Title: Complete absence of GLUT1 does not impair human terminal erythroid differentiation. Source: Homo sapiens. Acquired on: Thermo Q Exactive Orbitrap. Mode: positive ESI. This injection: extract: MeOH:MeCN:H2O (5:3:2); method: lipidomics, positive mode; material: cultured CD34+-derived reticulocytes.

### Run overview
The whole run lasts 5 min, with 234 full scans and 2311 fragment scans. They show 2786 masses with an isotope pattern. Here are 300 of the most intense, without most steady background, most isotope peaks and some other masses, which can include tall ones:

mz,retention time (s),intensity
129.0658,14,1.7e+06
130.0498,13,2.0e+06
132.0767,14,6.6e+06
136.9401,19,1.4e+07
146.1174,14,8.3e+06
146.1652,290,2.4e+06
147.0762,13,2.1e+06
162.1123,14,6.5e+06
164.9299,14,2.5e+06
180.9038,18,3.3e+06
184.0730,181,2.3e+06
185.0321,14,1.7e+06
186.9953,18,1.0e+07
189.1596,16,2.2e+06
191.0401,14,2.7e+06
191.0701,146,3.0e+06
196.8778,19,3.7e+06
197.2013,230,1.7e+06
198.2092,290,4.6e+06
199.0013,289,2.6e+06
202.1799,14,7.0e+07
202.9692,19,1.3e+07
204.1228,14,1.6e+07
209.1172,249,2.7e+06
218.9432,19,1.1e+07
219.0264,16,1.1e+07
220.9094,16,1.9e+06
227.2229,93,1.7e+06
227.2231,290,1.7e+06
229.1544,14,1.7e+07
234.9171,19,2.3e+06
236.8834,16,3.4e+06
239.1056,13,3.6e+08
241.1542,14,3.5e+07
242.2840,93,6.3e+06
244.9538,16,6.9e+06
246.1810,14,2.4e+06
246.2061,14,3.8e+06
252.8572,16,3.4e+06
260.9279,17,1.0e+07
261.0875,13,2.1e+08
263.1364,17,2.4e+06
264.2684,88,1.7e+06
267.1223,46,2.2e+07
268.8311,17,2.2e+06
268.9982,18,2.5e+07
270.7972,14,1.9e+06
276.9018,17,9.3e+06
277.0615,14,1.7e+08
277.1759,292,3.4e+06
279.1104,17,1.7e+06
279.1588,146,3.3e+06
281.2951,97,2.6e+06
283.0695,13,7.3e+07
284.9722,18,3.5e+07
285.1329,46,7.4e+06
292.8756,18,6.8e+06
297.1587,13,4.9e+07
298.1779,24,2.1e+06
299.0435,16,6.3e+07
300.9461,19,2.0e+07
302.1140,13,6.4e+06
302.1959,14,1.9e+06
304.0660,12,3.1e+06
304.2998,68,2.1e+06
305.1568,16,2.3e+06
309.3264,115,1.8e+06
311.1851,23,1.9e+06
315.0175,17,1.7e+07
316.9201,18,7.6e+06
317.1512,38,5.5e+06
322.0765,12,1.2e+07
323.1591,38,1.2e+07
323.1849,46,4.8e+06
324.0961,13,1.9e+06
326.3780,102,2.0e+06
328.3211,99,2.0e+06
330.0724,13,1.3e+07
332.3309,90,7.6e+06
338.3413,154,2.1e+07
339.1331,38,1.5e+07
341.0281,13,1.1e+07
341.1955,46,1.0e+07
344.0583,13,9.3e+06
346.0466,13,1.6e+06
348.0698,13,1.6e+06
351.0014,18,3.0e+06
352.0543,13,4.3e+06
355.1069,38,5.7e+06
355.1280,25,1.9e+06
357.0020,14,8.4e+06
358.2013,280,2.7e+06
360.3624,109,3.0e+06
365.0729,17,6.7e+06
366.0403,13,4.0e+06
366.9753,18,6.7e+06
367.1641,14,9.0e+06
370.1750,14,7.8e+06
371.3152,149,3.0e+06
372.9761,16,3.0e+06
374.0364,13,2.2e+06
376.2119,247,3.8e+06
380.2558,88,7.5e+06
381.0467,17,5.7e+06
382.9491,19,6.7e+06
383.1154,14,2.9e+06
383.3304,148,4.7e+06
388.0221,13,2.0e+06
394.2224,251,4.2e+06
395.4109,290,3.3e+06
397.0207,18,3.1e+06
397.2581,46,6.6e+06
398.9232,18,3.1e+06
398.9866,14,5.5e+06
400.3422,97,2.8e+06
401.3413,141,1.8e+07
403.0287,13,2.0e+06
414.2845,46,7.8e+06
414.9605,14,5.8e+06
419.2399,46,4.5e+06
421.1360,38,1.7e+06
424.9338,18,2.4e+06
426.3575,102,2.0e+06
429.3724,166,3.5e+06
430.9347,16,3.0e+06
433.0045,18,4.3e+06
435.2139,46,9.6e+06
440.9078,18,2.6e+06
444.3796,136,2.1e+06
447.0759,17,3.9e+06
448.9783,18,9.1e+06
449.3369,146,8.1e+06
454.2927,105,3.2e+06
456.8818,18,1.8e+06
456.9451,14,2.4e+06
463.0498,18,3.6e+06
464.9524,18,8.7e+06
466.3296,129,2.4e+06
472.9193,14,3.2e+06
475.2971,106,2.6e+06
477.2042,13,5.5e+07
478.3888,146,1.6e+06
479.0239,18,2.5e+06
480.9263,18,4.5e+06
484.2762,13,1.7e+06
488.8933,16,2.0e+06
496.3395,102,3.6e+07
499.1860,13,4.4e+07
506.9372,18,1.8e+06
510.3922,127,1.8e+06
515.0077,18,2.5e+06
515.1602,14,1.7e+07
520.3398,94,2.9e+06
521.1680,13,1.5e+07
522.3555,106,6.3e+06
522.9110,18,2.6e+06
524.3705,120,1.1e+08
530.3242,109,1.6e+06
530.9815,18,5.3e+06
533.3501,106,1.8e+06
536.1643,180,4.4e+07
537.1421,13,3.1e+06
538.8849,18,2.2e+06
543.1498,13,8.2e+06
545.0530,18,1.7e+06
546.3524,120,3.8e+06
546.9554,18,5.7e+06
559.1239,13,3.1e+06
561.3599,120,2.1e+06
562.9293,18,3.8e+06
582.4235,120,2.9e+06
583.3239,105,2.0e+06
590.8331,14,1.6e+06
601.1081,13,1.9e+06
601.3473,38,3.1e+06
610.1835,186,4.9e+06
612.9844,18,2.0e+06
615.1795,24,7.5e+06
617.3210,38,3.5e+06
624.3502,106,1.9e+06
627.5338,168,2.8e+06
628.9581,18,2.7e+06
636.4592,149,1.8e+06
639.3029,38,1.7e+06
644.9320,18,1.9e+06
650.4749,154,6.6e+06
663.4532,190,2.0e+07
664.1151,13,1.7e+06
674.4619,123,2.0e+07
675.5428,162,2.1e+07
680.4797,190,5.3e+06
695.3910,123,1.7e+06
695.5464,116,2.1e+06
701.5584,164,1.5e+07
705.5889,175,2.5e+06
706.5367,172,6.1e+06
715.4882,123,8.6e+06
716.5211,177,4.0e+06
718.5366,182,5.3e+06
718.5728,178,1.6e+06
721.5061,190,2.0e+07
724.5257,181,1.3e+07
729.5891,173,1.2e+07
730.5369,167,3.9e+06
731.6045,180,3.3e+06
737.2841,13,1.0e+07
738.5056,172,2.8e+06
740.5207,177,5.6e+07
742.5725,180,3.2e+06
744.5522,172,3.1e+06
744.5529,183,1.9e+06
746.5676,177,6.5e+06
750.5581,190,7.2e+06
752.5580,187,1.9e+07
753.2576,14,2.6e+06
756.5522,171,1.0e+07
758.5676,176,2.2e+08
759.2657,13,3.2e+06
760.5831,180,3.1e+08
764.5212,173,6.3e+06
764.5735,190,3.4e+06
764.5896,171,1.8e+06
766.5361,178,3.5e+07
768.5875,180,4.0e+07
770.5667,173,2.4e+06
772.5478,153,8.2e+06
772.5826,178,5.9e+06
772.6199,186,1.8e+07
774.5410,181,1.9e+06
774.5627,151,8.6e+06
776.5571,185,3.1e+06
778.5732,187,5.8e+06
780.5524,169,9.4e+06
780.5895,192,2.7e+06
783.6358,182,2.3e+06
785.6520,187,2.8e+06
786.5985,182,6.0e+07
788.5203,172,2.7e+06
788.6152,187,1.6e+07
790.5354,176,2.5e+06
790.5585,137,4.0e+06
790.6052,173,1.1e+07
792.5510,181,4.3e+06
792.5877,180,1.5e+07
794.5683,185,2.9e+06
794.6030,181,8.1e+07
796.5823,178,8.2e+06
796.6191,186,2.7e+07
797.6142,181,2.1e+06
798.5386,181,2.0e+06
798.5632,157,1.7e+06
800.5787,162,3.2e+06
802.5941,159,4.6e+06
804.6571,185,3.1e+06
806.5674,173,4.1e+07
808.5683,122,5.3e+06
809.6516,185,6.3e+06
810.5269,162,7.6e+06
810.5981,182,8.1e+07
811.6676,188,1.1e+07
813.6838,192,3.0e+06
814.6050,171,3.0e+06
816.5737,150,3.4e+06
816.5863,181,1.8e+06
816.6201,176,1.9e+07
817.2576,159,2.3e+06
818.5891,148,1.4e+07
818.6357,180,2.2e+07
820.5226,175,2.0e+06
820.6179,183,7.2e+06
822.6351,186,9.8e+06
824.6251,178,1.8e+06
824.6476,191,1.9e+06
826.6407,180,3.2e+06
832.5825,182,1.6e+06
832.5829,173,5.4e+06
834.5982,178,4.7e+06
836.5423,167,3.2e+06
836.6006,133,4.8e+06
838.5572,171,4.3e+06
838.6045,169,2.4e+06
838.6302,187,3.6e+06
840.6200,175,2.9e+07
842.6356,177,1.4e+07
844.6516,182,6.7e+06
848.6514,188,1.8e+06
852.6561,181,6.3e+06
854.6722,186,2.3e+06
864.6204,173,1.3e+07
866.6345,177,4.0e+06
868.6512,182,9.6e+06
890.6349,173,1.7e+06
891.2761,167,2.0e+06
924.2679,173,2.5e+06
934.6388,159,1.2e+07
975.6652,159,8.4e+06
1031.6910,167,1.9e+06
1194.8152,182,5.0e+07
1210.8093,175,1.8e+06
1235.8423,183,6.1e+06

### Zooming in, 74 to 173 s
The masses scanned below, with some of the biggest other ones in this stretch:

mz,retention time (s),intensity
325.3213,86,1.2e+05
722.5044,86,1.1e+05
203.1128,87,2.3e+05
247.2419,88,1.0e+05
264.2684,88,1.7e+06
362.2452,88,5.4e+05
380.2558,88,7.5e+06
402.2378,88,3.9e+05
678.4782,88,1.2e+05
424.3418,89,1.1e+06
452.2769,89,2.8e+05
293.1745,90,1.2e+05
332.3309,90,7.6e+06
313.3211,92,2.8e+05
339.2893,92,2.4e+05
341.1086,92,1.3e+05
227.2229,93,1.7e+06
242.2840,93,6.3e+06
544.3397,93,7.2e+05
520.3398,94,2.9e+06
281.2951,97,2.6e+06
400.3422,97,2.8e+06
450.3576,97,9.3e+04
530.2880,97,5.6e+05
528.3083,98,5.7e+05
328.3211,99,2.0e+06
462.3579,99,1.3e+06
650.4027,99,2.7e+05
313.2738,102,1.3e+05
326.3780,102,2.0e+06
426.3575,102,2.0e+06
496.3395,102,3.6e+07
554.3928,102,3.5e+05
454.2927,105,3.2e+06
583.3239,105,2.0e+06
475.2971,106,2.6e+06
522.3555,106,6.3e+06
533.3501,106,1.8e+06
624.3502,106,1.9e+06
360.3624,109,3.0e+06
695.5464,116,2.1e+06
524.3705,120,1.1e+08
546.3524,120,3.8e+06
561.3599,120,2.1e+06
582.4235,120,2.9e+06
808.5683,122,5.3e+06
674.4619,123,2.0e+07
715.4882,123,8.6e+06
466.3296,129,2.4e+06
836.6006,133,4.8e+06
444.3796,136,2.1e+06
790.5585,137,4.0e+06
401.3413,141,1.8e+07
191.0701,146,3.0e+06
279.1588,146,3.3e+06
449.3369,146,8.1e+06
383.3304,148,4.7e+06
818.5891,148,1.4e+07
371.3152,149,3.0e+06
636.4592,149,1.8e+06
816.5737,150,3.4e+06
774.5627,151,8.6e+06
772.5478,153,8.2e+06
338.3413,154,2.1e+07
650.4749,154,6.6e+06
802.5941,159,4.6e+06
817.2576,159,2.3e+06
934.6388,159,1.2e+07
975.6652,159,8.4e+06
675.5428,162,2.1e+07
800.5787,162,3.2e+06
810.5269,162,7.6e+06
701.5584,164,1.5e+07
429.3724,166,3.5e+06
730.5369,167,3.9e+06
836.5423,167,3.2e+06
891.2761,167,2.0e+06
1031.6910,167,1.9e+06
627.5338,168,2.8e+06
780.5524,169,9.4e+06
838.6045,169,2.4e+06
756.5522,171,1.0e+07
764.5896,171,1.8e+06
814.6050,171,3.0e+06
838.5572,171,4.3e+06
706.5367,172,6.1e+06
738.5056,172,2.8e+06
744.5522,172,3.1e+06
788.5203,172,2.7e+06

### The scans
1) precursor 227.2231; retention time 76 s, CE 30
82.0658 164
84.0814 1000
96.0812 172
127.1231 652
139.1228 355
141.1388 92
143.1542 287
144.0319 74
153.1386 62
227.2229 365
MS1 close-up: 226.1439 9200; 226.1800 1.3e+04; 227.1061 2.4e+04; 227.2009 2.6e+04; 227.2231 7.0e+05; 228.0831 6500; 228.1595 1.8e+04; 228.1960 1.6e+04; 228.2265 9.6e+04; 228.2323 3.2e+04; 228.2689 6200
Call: C12H27N4+; most likely C12H26N4 as [M+H]+. No structure assigned. (p = 0.99).
Fragment ions:
82.0658 C5H8N+
84.0814 C5H10N+
96.0812 C6H10N+
127.1231 C7H15N2+
139.1228 C8H15N2+ loss of C4H12N2
141.1388 C8H17N2+ loss of C4H10N2
143.1542 C8H19N2+ loss of C4H8N2
153.1386 C9H17N2+ loss of C3H10N2
227.2229 precursor
Chance of each structure for C12H26N4 [M+H]+:
28% 1,5,9,13-tetrazacyclohexadec-13-ene, C1=NCCCNCCCNCCCNCC1
6% 2-[4-(1,3-diazinan-2-yl)butyl]-1,3-diazinane, C1CNC(CCCCC2NCCCN2)NC1
5% 1,4,8,11-tetrazabicyclo[6.6.2]hexadecane, C1CNCCN2CCCNCCN(C1)CC2
3% 1-[4-(1,3-diazinan-2-yl)butyl]-1,3-diazinane, C1CNC(CCCCN2CCCNC2)NC1
58% something else

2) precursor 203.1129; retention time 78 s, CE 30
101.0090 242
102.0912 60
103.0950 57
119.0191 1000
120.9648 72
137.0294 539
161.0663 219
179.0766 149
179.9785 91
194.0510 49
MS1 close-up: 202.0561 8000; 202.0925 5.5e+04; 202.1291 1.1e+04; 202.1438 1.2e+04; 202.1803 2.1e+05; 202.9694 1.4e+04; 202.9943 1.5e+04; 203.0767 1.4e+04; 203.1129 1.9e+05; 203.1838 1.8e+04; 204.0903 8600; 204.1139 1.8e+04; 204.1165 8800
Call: Reads as magnesium adduct ion (MgC8H19O4+). (p = 0.80)

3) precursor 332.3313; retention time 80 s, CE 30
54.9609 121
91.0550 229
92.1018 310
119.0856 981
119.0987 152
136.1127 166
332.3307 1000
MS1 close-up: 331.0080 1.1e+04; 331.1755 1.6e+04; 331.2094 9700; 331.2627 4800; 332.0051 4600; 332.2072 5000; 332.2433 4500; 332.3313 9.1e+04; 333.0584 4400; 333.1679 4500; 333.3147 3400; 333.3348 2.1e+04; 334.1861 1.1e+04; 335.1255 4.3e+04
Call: The ion is C23H42N+. (p = 0.98).
Fragment ions:
91.0550 C7H7+
119.0856 C9H11+
136.1127 C9H14N+
332.3307 precursor

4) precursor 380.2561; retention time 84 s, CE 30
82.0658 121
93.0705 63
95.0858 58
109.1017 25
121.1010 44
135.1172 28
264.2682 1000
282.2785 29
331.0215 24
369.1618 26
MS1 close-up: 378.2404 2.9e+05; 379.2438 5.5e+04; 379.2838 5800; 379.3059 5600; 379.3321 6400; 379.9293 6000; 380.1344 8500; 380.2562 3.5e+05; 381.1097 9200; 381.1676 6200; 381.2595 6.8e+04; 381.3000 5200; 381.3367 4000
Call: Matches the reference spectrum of SPBP 18:1;O2: C18H38NO5P, ion [M+H]+. Only the carbons, unsaturation and extra oxygens of the chain are known.
Fragment ions:
82.0658 C5H8N+
93.0705 C7H9+
95.0858 C7H11+
121.1010 C9H13+
135.1172 C10H15+

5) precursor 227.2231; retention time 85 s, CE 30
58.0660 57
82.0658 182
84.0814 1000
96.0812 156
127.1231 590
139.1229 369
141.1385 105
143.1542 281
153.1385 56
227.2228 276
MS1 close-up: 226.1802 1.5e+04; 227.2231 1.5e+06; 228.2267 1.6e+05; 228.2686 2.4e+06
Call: C12H27N4+; most likely C12H26N4 as [M+H]+. No structure assigned. (p = 0.99).
Fragment ions:
58.0660 C3H8N+
82.0658 C5H8N+
84.0814 C5H10N+
96.0812 C6H10N+
127.1231 C7H15N2+
139.1229 C8H15N2+ loss of C4H12N2
141.1385 C8H17N2+ loss of C4H10N2
143.1542 C8H19N2+ loss of C4H8N2
153.1385 C9H17N2+ loss of C3H10N2
227.2228 precursor
Chance of each structure for C12H26N4 [M+H]+:
28% 1,5,9,13-tetrazacyclohexadec-13-ene, C1=NCCCNCCCNCCCNCC1
6% 2-[4-(1,3-diazinan-2-yl)butyl]-1,3-diazinane, C1CNC(CCCCC2NCCCN2)NC1
5% 1,4,8,11-tetrazabicyclo[6.6.2]hexadecane, C1CNCCN2CCCNCCN(C1)CC2
3% 1-[4-(1,3-diazinan-2-yl)butyl]-1,3-diazinane, C1CNC(CCCCN2CCCNC2)NC1
58% something else

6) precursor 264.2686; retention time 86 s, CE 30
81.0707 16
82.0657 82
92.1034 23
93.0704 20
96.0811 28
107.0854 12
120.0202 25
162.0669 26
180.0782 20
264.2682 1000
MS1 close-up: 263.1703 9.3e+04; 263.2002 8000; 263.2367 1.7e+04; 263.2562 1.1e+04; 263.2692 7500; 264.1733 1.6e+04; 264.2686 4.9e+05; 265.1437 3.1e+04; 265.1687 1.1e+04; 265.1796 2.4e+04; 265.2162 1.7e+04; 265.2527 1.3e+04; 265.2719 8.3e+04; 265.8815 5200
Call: The ion is C18H34N+. (p = 0.99).
Fragment ions:
81.0707 C6H9+
82.0657 C5H8N+
93.0704 C7H9+
96.0811 C6H10N+
107.0854 C8H11+
264.2682 precursor

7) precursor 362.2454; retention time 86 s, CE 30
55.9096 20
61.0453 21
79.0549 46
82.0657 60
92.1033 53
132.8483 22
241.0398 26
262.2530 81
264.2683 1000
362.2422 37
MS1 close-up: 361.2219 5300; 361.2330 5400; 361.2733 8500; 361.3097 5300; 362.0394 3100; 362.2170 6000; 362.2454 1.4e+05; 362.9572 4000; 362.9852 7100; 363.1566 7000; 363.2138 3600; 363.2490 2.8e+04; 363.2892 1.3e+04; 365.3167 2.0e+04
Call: Likely the lipid SPBP 18:1;O2 (C18H38NO5P, [M+H-H2O]+). (p = 0.81).
Fragment ions:
79.0549 C6H7+
82.0657 C5H8N+
262.2530 C18H32N+
264.2683 C18H34N+ loss of H3PO4

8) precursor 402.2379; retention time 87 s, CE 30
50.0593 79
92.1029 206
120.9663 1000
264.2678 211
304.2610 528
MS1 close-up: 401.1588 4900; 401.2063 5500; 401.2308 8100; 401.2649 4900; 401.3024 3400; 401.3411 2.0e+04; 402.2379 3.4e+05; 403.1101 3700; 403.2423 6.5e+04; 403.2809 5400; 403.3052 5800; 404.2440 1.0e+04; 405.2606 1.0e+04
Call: Elutes with scan 4, and the two masses fit one molecule, C18H38NO5P, as [M+H]+ there and [M+Na]+ here. That would make the ion C18H38NNaO5P+.

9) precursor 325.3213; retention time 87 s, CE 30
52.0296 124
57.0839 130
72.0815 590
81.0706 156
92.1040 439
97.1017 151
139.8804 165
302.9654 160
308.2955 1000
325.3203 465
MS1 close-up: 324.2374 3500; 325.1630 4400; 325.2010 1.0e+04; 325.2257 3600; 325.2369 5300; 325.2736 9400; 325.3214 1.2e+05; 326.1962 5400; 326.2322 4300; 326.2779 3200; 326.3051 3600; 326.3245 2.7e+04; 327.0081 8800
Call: The ion is C20H41N2O+. (p = 0.98).
Fragment ions:
72.0815 C4H10N+
81.0706 C6H9+
97.1017 C7H13+
308.2955 C20H38NO+ loss of NH3
325.3203 precursor

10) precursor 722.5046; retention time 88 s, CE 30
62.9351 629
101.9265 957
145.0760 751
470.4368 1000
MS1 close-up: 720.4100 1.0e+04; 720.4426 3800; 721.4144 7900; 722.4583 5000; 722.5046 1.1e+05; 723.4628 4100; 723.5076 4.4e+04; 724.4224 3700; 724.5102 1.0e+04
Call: The ion is C37H72NO12+. A better scan would help confirm this. Much of the strong signal is not assigned to this ion.

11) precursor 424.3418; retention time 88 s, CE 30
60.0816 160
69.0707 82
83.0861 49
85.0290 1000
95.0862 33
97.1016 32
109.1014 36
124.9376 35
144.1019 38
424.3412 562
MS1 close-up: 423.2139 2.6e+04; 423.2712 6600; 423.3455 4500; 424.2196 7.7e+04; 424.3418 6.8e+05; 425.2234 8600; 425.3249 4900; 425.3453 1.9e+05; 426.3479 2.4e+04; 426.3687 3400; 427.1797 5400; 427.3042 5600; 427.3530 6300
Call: The ion is C25H46NO4+. (p = 1.00).
Fragment ions:
60.0816 C3H10N+
69.0707 C5H9+
83.0861 C6H11+
85.0290 C4H5O2+
424.3412 precursor

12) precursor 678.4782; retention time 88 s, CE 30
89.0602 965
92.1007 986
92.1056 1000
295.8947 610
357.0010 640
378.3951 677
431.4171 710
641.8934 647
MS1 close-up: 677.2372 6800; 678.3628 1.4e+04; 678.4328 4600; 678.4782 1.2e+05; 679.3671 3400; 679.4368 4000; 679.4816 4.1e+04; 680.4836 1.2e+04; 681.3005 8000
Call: Tentative composition C35H68NO11+. A better scan would help confirm this. Much of the strong signal is not assigned to this ion.

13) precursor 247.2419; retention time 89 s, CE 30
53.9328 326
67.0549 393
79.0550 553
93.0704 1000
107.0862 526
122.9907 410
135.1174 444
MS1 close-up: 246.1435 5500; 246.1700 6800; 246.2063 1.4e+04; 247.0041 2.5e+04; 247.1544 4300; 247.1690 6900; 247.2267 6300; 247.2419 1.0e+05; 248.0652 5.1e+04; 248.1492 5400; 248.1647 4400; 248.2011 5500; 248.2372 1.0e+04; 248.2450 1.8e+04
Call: The ion is C18H31+. (p = 0.96).
Fragment ions:
67.0549 C5H7+
79.0550 C6H7+
93.0704 C7H9+
107.0862 C8H11+
135.1174 C10H15+

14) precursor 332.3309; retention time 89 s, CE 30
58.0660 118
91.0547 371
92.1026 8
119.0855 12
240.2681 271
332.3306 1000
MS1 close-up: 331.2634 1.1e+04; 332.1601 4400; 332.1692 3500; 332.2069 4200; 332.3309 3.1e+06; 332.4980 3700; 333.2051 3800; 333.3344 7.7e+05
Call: Benzyl-dimethyl-tetradecylammonium, CCCCCCCCCCCCCC[N+](C)(C)Cc1ccccc1 or a close isomer (C23H42N, [M]+). (p = 0.97).
Fragment ions:
58.0660 C3H8N+
91.0547 C7H7+
332.3306 precursor

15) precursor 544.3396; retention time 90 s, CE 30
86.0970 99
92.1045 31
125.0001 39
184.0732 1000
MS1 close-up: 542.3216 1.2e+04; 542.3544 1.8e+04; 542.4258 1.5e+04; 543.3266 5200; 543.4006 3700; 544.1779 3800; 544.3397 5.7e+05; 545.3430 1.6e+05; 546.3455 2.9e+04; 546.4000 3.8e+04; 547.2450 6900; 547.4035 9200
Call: A weak lead: LPC 20:4, C28H50NO7P, [M+H]+. (p = 0.52).
Fragment ions:
86.0970 C5H12N+
184.0732 C5H15NO4P+

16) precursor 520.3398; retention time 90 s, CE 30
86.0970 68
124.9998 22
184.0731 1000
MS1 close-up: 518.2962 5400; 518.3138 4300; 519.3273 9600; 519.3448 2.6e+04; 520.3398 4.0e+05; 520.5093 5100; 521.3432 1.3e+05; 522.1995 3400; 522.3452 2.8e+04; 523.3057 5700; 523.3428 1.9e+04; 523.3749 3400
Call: Likely the lipid LPC 18:2 (C26H50NO7P, [M+H]+). (p = 0.81).
Fragment ions:
86.0970 C5H12N+
184.0731 C5H15NO4P+

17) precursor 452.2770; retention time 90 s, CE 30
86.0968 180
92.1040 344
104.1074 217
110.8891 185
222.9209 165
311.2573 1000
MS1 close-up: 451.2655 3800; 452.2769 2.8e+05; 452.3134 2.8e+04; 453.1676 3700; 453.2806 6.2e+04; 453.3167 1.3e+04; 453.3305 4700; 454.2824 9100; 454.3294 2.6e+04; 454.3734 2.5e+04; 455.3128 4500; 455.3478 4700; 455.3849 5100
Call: [M+H]+ of LPE 16:1, C21H42NO7P (rule-based lipid annotation).

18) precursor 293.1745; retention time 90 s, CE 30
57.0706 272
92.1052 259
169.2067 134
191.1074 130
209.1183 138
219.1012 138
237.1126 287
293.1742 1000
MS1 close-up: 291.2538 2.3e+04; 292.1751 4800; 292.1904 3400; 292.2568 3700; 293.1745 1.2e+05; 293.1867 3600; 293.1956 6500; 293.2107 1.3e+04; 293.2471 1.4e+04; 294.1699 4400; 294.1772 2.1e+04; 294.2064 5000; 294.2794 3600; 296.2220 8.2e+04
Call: Tentative composition C17H25O4+. (p = 0.89).
Fragment ions:
57.0706 C4H9+
191.1074 C12H15O2+
209.1183 C12H17O3+ loss of C5H8O
237.1126 C13H17O4+ loss of C4H8
293.1742 precursor

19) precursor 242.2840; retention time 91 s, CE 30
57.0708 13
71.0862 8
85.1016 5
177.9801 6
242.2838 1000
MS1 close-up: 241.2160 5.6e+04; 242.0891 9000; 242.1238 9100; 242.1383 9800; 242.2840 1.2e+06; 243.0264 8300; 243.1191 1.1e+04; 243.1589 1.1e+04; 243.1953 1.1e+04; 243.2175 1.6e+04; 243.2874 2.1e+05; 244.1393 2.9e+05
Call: The ion is C16H36N+. (p = 1.00).
Fragment ions:
57.0708 C4H9+
71.0862 C5H11+
85.1016 C6H13+
242.2838 precursor

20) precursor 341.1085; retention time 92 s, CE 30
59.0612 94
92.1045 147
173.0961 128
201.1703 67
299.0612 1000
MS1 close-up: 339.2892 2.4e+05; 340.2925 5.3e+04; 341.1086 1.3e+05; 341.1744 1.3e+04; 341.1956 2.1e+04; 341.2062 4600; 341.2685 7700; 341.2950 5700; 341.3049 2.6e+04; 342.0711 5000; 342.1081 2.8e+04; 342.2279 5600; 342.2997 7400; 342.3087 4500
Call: Reads as siloxane background ion. A better scan would help confirm this. (p = 0.93)

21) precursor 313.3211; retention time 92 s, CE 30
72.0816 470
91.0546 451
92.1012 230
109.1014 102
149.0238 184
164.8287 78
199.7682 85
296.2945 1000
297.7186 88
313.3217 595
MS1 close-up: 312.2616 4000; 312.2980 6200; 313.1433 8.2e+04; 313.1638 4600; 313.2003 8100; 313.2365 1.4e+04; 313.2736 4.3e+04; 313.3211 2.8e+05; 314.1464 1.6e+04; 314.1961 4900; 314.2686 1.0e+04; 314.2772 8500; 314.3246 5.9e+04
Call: C19H41N2O+; most likely C19H40N2O as [M+H]+. No structure assigned. (p = 0.96).
Fragment ions:
72.0816 C4H10N+
91.0546 C7H7+
109.1014 C8H13+
296.2945 C19H38NO+ loss of NH3
313.3217 precursor
Chance of each structure for C19H40N2O [M+H]+:
9% putrescine-C15:0, CCCCCCCCCCCCCCC(=O)NCCCCN (in silico)
4% N-(3-aminopropyl)hexadecanamide, CCCCCCCCCCCCCCCC(=O)NCCCN
87% something else

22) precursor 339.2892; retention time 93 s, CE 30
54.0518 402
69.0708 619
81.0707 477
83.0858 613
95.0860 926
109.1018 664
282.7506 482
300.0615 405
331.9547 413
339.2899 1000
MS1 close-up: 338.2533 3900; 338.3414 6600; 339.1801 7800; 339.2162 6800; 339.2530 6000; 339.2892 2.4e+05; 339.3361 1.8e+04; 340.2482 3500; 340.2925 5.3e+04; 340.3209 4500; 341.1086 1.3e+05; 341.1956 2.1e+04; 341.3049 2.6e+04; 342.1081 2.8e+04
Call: The ion is C21H39O3+. (p = 1.00).
Fragment ions:
69.0708 C5H9+
81.0707 C6H9+
83.0858 C6H11+
95.0860 C7H11+
109.1018 C8H13+
339.2899 precursor

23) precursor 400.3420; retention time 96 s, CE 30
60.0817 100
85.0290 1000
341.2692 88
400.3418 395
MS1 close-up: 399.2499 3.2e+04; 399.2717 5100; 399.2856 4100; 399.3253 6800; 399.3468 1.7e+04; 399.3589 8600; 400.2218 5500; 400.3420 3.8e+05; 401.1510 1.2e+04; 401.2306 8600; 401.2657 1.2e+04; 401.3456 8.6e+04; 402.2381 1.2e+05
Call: The ion is C23H46NO4+. (p = 1.00).
Fragment ions:
60.0817 C3H10N+
85.0290 C4H5O2+
341.2692 C20H37O4+ loss of C3H9N
400.3418 precursor

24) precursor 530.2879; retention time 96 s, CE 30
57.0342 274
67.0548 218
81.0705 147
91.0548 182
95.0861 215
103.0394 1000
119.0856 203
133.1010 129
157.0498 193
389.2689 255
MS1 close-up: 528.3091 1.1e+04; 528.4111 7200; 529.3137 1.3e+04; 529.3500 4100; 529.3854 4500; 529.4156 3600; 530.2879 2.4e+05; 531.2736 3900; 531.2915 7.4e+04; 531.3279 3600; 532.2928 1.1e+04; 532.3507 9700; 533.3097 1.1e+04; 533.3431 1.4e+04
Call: The ion is C26H45NO8P+. (p = 0.92).
Fragment ions:
57.0342 C3H5O+
67.0548 C5H7+
81.0705 C6H9+
91.0548 C7H7+
95.0861 C7H11+
103.0394 C4H7O3+
119.0856 C9H11+
133.1010 C10H13+
157.0498 C7H9O4+
389.2689 C24H37O4+

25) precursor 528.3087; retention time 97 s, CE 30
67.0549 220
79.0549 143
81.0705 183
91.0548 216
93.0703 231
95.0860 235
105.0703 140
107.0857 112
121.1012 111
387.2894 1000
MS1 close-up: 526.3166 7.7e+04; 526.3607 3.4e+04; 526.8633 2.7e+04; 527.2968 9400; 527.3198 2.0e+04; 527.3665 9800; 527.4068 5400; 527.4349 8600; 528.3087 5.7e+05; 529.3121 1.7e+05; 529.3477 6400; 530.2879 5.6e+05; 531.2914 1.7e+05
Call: lysophosphatidylethanolamine; LPE 22:5; C27H46NO7P; [M+H]+.
Fragment ions:
67.0549 C5H7+
79.0549 C6H7+
81.0705 C6H9+
91.0548 C7H7+
93.0703 C7H9+
95.0860 C7H11+
105.0703 C8H9+
107.0857 C8H11+
121.1012 C9H13+
387.2894 C25H39O3+

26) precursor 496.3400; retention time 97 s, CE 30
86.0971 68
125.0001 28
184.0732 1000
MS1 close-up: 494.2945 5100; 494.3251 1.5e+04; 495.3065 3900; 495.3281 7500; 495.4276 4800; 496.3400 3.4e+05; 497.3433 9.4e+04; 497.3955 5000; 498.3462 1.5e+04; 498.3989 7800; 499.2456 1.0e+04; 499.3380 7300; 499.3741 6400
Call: The ion is C24H51NO7P+. (p = 0.99).
Fragment ions:
86.0971 C5H12N+
184.0732 C5H15NO4P+

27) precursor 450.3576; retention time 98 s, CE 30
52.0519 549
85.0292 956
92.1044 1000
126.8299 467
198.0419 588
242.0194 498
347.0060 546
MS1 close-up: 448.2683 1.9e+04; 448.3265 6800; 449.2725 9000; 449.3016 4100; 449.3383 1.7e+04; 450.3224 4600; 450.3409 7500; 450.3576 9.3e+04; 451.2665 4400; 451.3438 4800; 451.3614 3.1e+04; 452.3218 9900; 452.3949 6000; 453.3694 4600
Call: The ion is C27H48NO4+. A better scan would help confirm this. Much of the strong signal is not assigned to this ion.

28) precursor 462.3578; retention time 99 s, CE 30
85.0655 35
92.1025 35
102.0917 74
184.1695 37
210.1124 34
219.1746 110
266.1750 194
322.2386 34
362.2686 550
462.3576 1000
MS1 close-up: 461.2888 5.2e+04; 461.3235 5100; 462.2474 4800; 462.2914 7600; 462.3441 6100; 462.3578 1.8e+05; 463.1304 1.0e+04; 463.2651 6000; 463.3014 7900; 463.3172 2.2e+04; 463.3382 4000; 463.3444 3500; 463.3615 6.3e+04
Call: The ion is C28H48NO4+. (p = 0.99).
Fragment ions:
85.0655 C5H9O+
102.0917 C5H12NO+
184.1695 C11H22NO+
210.1124 C11H16NO3+
219.1746 C15H23O+
266.1750 C15H24NO3+
322.2386 C19H32NO3+
362.2686 C22H36NO3+
462.3576 precursor

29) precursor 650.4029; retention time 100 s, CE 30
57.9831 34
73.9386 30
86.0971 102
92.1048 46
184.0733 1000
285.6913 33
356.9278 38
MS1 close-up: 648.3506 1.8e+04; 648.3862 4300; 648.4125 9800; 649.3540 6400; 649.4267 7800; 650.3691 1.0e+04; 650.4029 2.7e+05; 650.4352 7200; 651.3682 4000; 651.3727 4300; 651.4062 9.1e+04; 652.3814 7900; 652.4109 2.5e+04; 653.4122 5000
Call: The ion is C32H61NO10P+. (p = 0.99).
Fragment ions:
86.0971 C5H12N+
184.0733 C5H15NO4P+

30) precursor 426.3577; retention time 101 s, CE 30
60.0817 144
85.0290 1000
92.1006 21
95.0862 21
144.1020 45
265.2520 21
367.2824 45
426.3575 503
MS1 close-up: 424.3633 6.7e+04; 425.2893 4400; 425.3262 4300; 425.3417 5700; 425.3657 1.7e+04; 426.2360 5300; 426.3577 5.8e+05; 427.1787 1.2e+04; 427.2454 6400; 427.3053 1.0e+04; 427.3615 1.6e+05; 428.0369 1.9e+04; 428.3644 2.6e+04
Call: The ion is C25H48NO4+. (p = 1.00). Class: Fatty Acyls.
Fragment ions:
60.0817 C3H10N+
85.0290 C4H5O2+
144.1020 C7H14NO2+
426.3575 precursor

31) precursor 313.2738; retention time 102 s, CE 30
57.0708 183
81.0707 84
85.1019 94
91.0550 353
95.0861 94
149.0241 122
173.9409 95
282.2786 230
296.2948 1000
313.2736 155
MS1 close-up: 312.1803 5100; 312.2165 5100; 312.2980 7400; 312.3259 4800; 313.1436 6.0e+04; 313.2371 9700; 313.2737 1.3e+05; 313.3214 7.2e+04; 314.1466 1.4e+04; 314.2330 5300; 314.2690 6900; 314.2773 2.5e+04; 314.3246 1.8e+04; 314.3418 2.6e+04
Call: Tentative composition C19H37O3+. May be an in-source fragment. Much of the strong signal is not assigned to this ion. The spectrum may be mixed.

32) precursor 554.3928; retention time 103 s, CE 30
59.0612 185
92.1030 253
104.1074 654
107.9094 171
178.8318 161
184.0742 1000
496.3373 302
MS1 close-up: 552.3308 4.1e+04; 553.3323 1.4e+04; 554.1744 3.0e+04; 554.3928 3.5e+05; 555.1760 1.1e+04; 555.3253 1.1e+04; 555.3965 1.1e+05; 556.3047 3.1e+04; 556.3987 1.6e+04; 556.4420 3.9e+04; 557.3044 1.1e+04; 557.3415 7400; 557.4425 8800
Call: Tentative composition C26H57N3O7P+. A better scan would help confirm this. (p = 0.71).
Fragment ions:
59.0612 C2H7N2+
104.1074 C5H14NO+
184.0742 C5H15NO4P+

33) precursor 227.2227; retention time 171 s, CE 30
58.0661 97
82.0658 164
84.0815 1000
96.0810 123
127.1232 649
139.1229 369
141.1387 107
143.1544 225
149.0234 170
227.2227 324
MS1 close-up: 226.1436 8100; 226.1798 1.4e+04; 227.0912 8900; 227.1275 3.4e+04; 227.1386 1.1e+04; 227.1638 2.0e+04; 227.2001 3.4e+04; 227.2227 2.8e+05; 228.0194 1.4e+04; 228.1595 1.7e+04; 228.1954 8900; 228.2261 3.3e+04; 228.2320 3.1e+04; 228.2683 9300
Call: C12H27N4+; most likely C12H26N4 as [M+H]+. No structure assigned. (p = 0.97).
Fragment ions:
58.0661 C3H8N+
82.0658 C5H8N+
84.0815 C5H10N+
96.0810 C6H10N+
127.1232 C7H15N2+
139.1229 C8H15N2+ loss of C4H12N2
141.1387 C8H17N2+ loss of C4H10N2
143.1544 C8H19N2+ loss of C4H8N2
227.2227 precursor
Chance of each structure for C12H26N4 [M+H]+:
28% 1,5,9,13-tetrazacyclohexadec-13-ene, C1=NCCCNCCCNCCCNCC1
6% 2-[4-(1,3-diazinan-2-yl)butyl]-1,3-diazinane, C1CNC(CCCCC2NCCCN2)NC1
5% 1,4,8,11-tetrazabicyclo[6.6.2]hexadecane, C1CNCCN2CCCNCCN(C1)CC2
3% 1-[4-(1,3-diazinan-2-yl)butyl]-1,3-diazinane, C1CNC(CCCCN2CCCNC2)NC1
58% something else

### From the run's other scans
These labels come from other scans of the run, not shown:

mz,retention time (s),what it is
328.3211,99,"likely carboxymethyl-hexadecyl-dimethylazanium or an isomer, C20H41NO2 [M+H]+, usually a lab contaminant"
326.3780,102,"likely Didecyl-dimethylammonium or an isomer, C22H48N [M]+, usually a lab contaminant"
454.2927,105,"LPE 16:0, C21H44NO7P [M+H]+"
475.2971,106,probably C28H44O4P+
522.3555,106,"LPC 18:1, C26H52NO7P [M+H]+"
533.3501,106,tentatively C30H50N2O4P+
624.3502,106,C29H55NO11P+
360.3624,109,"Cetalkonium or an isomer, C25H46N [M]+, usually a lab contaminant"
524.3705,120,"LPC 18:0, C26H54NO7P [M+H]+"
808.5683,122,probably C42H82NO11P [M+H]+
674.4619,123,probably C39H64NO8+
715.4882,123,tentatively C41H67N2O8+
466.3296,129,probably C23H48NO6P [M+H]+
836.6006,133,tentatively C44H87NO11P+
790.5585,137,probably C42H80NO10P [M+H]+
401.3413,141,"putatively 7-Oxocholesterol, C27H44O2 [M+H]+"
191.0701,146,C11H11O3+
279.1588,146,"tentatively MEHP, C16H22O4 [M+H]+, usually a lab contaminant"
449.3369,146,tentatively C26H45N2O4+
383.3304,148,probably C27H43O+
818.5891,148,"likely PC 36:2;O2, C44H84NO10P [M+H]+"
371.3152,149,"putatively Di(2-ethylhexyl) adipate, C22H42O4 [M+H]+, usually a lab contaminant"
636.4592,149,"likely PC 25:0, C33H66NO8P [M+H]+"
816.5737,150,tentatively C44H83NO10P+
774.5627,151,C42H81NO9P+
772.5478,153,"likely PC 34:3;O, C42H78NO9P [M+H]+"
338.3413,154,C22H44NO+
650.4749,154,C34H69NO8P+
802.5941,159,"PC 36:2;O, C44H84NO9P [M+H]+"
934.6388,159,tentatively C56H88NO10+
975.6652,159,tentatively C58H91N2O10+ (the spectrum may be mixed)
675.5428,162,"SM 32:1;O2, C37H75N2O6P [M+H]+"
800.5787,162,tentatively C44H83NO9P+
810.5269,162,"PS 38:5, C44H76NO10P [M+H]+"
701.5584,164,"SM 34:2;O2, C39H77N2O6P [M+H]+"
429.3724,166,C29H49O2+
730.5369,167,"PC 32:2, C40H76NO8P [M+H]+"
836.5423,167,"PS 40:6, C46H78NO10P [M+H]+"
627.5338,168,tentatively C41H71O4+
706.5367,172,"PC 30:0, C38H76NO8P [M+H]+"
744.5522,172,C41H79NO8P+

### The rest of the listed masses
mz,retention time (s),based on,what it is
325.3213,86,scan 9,C20H41N2O+
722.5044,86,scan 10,probably C37H72NO12+ (the spectrum may be mixed)
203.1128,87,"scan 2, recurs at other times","probably a magnesium adduct ion (perhaps background, or a peak's tail)"
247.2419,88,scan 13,C18H31+
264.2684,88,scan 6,C18H34N+
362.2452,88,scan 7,"likely SPBP 18:1;O2, C18H38NO5P [M+H-H2O]+"
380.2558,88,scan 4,"putatively SPBP 18:1;O2, C18H38NO5P [M+H]+"
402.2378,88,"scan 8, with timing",probably [M+Na]+ of the molecule that gives 380.2558 (putatively SPBP 18:1;O2)
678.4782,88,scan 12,tentatively C35H68NO11+ (the spectrum may be mixed)
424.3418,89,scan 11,C25H46NO4+
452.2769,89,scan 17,"LPE 16:1, C21H42NO7P [M+H]+"
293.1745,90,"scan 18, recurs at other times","tentatively C17H25O4+ (perhaps background, or a peak's tail)"
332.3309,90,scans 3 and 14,"Benzyl-dimethyl-tetradecylammonium or an isomer, C23H42N [M]+, usually a lab contaminant"
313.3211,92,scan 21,probably C19H40N2O [M+H]+
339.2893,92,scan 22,C21H39O3+
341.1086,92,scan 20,probably a siloxane background ion
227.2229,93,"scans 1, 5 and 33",probably C12H26N4 [M+H]+
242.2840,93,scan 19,C16H36N+
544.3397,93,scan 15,"tentatively LPC 20:4, C28H50NO7P [M+H]+"
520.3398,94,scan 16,"likely LPC 18:2, C26H50NO7P [M+H]+"
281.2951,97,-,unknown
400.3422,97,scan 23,C23H46NO4+
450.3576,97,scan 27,probably C27H48NO4+ (the spectrum may be mixed)
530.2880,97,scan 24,C26H45NO8P+
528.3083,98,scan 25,"LPE 22:5, C27H46NO7P [M+H]+"
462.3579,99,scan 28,C28H48NO4+
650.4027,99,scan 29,C32H61NO10P+
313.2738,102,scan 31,tentatively C19H37O3+ (the spectrum may be mixed)
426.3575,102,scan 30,C25H48NO4+
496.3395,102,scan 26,C24H51NO7P+
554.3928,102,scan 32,tentatively C26H57N3O7P+
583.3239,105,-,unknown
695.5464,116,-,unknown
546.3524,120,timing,probably [M+Na]+ of the molecule that gives 524.3705 (LPC 18:0)
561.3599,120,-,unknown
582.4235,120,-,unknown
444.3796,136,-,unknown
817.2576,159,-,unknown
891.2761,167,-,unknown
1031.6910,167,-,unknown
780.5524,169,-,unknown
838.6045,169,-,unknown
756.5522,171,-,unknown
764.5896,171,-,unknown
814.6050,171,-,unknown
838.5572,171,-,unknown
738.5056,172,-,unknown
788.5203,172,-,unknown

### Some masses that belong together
- At 88 s, 2 masses probably come from one molecule, putatively SPBP 18:1;O2 (C18H38NO5P): 380.2558 [M+H]+ and 402.2378 [M+Na]+.
- At 120 s, 2 masses probably come from one molecule, LPC 18:0 (C26H54NO7P): 524.3705 [M+H]+ and 546.3524 [M+Na]+.